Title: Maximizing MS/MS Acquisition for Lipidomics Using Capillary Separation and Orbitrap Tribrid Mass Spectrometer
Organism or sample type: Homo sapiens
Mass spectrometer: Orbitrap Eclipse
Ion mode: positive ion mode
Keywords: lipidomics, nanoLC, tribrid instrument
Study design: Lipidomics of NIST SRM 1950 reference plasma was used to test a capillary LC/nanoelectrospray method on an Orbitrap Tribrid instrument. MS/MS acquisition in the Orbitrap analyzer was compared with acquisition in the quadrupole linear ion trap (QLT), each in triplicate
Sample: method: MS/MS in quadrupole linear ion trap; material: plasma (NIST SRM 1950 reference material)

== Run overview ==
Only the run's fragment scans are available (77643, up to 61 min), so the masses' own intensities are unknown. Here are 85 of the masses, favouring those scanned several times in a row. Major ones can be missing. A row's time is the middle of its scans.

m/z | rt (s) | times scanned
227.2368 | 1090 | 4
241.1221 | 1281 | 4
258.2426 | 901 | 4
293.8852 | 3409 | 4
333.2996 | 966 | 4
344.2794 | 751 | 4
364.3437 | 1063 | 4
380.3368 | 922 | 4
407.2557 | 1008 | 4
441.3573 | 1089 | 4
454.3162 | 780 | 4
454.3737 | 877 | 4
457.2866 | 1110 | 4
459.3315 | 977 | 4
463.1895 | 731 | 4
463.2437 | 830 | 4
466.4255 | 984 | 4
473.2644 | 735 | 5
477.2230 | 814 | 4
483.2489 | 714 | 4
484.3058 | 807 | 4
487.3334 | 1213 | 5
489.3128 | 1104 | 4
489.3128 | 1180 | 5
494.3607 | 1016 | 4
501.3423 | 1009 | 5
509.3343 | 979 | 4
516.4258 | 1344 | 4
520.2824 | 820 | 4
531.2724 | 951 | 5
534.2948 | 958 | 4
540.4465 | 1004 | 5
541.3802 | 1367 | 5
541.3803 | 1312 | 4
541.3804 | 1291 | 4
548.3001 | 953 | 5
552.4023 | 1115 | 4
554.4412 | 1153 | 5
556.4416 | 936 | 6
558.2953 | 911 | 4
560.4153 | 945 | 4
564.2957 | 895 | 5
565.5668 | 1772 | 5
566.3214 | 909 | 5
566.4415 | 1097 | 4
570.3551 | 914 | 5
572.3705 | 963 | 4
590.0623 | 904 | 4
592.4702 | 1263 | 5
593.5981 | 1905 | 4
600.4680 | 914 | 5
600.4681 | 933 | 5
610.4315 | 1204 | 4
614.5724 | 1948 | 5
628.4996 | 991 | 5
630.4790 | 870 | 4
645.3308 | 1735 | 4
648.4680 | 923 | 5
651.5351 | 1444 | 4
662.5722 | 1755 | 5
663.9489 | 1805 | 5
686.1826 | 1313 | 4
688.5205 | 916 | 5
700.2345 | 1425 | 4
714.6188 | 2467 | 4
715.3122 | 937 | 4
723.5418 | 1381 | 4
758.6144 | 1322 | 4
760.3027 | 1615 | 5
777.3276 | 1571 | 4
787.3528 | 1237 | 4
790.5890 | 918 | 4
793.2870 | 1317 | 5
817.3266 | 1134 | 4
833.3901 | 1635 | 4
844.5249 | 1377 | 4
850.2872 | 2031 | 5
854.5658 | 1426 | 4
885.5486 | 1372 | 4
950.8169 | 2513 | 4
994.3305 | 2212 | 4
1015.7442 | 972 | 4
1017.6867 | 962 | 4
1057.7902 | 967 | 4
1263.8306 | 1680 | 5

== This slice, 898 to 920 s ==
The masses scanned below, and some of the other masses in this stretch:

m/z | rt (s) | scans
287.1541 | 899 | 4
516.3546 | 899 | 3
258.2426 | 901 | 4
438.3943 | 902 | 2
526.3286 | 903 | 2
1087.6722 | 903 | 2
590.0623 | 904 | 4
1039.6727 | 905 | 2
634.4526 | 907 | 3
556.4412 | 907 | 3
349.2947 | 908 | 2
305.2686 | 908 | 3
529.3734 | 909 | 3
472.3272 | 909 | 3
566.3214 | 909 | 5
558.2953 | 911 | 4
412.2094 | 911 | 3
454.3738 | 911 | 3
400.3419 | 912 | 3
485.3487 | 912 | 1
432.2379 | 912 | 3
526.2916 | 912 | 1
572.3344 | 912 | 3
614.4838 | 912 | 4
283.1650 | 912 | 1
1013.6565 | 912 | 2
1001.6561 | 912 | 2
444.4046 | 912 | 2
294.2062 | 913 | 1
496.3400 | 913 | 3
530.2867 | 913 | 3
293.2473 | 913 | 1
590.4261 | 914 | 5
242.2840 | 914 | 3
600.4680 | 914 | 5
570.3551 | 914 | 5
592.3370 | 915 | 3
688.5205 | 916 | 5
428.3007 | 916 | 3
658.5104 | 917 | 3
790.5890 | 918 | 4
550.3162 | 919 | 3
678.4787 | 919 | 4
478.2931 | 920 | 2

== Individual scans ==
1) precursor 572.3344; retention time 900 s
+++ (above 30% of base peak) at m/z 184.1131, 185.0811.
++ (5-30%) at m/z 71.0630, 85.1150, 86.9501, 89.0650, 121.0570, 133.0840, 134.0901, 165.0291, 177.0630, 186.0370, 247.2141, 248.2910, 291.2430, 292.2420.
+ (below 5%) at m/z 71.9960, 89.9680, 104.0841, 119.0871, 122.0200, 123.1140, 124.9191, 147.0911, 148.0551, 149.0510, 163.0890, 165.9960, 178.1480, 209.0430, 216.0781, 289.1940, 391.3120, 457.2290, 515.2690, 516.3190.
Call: Ion formula probably C29H51NO8P+. Another ion of the same compound would help confirm this.

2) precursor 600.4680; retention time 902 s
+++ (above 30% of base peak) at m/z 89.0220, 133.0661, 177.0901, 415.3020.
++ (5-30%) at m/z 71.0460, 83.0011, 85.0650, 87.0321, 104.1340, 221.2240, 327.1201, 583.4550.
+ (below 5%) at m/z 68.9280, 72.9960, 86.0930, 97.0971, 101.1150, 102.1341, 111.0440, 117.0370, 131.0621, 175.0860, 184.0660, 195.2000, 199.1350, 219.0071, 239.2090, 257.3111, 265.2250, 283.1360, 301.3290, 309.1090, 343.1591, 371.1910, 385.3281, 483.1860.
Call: Ion formula probably C30H66NO10+. This scan alone may not settle the call.

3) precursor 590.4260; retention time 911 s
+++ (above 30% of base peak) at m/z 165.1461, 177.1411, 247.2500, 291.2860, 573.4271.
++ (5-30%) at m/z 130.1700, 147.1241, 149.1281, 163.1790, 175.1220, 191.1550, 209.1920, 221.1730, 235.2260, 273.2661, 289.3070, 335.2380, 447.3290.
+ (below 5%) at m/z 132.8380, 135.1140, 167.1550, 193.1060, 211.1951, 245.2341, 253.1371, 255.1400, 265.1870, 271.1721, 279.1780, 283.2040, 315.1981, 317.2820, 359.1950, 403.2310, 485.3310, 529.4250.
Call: Ion formula C31H60NO9+; adduct and structure open. This scan alone may not settle the call. Much of the strong signal is not assigned to this ion.

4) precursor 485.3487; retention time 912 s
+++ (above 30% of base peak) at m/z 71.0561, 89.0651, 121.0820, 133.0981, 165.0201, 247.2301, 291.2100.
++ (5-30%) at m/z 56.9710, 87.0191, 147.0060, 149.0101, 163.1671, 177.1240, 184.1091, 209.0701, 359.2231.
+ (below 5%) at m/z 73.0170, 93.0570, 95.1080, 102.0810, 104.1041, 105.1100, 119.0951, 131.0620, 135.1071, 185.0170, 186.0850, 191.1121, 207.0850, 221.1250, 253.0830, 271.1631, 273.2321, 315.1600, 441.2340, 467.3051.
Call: Ion formula probably C27H49O7+. This scan alone may not settle the call. Much of the strong signal is not assigned to this ion.

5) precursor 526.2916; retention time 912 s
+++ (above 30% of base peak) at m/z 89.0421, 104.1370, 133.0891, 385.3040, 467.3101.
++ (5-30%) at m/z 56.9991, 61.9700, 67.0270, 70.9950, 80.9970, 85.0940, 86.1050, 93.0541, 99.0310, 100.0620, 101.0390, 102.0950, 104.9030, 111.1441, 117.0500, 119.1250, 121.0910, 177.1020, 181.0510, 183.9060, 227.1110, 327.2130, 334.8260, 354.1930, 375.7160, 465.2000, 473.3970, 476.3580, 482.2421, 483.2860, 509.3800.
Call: No annotation.

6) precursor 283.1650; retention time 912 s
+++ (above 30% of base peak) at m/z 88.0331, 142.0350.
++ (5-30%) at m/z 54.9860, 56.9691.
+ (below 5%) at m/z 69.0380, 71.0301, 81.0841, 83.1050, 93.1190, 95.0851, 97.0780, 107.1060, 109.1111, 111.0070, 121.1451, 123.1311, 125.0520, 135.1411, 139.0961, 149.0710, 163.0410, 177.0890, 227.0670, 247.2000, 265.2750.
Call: Ion formula probably C14H23N2O4+. This scan alone may not settle the call. Much of the strong signal is not assigned to this ion.

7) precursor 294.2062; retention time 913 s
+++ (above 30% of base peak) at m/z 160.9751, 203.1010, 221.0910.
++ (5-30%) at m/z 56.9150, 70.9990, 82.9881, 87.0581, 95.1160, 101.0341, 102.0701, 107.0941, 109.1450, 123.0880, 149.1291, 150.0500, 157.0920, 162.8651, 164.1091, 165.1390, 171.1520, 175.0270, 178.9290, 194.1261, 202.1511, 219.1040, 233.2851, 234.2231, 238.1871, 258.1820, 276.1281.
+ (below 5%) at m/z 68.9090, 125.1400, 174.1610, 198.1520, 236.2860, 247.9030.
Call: Ion formula probably C17H28NO3+. Much of the strong signal is not assigned to this ion.

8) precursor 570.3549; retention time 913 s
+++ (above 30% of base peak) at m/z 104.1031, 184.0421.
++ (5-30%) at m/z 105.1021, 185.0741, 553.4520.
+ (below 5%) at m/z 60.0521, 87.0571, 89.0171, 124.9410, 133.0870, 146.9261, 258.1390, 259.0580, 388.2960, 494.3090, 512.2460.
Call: Ion formula C30H53NO7P+; adduct and structure open. This scan alone may not settle the call.

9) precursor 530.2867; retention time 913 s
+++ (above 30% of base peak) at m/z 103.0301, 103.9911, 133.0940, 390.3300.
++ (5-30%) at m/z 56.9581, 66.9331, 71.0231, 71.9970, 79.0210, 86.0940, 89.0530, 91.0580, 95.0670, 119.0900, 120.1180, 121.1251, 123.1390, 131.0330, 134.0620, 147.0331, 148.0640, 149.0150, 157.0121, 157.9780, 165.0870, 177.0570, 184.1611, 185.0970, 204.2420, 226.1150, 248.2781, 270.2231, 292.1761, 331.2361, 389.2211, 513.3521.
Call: Ion formula C26H45NO8P+; adduct and structure open. This scan alone may not settle the call.

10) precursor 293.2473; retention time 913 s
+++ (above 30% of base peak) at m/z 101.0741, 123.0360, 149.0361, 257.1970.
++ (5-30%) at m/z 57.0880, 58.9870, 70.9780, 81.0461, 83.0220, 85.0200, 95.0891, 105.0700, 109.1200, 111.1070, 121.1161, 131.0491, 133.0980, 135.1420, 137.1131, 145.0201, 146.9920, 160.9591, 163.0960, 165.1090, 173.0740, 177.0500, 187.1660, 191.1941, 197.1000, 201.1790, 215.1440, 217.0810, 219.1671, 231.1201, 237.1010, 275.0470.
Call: Ion formula C19H33O2+; adduct and structure open. This scan alone may not settle the call. Much of the strong signal is not assigned to this ion.

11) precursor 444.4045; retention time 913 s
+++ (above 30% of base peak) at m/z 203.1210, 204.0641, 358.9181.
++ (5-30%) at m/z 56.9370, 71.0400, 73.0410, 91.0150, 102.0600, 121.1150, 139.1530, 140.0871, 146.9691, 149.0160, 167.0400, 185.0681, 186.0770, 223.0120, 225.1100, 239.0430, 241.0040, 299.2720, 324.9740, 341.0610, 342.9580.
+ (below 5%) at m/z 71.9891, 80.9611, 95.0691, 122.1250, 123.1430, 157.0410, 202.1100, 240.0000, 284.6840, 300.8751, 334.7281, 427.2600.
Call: Ion formula probably C26H54NO4+. Much of the strong signal is not assigned to this ion.

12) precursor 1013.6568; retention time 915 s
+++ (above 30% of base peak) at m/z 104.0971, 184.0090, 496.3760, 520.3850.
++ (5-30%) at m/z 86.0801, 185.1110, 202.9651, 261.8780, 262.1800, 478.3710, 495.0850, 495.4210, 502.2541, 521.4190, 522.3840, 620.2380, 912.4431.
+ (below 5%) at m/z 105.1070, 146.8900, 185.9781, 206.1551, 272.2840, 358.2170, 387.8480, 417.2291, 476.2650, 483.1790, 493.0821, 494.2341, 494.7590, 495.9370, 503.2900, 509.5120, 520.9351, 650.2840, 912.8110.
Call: A weak lead: LPC 16:0, C24H50NO7P, [2M+Na]+. Another ion of the same compound would help confirm this. Confidence 0.54.
Annotated peaks:
- m/z 184.0090 C3H6NO8+
- m/z 202.9651 C6H5O4P2+
- m/z 262.1800 C16H24NO2+

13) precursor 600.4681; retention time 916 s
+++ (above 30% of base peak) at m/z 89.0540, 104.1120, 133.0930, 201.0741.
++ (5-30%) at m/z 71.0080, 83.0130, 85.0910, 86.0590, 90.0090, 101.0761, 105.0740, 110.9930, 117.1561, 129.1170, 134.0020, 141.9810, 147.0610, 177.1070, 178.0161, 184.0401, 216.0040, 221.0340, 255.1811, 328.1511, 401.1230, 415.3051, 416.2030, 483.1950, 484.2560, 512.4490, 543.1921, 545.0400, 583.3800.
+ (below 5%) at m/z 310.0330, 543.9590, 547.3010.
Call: Ion formula C30H66NO10+; adduct and structure open. This scan alone may not settle the call. Much of the strong signal is not assigned to this ion.

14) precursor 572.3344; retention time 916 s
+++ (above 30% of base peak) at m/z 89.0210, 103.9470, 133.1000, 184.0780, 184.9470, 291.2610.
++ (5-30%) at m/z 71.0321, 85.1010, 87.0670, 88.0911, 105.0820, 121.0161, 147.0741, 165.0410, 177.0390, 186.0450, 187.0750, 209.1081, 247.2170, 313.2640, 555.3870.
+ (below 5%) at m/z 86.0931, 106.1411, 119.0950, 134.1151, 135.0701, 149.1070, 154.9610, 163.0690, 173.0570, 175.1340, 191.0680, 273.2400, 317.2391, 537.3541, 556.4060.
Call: Ion formula probably C29H51NO8P+. Much of the strong signal is not assigned to this ion.

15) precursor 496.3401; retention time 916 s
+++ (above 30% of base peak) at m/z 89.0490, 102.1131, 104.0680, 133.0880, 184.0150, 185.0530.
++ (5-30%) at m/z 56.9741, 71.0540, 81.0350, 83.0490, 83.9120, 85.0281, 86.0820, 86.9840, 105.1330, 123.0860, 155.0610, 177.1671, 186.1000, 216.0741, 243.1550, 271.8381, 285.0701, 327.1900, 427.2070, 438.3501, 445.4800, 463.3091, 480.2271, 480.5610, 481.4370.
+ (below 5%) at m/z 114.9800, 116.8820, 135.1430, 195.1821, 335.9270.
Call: Ion formula probably C24H51NO7P+.

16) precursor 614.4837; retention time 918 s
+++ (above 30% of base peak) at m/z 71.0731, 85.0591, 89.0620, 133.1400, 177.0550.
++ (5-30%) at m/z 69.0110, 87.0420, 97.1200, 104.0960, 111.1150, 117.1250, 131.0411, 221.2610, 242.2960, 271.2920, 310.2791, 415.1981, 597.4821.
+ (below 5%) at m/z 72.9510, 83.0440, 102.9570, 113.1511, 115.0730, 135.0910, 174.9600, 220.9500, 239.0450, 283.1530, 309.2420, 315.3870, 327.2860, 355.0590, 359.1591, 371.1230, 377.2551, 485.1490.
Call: Ion formula probably C31H68NO10+. Much of the strong signal is not assigned to this ion.

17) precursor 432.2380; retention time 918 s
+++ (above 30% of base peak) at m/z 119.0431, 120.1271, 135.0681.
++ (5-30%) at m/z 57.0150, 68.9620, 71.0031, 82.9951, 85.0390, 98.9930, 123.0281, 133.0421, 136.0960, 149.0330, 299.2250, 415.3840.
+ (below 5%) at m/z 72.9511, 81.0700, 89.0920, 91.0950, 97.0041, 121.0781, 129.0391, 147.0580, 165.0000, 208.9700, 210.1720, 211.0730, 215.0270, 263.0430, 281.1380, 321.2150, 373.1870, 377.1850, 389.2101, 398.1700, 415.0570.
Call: Unknown.

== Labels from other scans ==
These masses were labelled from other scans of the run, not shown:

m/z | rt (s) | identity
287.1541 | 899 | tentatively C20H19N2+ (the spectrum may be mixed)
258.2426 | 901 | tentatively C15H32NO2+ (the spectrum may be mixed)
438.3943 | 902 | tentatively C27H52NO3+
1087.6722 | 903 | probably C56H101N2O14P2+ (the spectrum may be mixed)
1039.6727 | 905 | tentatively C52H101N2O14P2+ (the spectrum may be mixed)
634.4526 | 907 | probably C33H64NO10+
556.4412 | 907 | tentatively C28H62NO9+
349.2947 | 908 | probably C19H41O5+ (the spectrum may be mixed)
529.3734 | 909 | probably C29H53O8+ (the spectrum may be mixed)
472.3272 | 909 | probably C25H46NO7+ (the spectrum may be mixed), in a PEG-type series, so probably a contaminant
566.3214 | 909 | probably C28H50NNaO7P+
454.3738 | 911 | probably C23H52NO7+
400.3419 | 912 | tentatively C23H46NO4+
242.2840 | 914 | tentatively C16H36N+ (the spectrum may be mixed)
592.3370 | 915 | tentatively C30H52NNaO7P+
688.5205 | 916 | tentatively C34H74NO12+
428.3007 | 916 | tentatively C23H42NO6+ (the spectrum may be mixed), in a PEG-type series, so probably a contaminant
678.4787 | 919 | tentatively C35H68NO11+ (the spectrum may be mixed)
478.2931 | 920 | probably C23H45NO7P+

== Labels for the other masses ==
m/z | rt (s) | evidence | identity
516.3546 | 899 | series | probably an ethoxylated polymer, in a series with steps of C2H4O
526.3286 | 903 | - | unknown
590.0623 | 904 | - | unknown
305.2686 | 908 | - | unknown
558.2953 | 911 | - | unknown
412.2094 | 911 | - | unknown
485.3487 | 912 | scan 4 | tentatively C27H49O7+ (the spectrum may be mixed)
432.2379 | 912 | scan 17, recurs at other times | unknown (perhaps background, or a peak's tail)
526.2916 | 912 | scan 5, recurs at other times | unknown (perhaps background, or a peak's tail)
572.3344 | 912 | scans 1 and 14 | tentatively C29H51NO8P+
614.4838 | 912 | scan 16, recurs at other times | tentatively C31H68NO10+ (the spectrum may be mixed) (perhaps background, or a peak's tail)
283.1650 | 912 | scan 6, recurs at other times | tentatively C14H23N2O4+ (the spectrum may be mixed) (perhaps background, or a peak's tail)
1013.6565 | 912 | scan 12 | tentatively LPC 16:0, C24H50NO7P [2M+Na]+
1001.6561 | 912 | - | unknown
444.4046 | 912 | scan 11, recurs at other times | tentatively C26H54NO4+ (the spectrum may be mixed) (perhaps background, or a peak's tail)
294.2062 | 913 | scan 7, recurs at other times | tentatively C17H28NO3+ (the spectrum may be mixed) (perhaps background, or a peak's tail)
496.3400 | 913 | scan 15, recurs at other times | tentatively C24H51NO7P+ (perhaps background, or a peak's tail)
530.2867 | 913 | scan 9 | probably C26H45NO8P+
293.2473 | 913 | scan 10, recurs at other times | probably C19H33O2+ (the spectrum may be mixed) (perhaps background, or a peak's tail)
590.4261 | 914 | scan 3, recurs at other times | probably C31H60NO9+ (the spectrum may be mixed) (perhaps background, or a peak's tail)
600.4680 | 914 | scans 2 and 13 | tentatively C30H66NO10+
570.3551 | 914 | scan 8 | probably C30H53NO7P+
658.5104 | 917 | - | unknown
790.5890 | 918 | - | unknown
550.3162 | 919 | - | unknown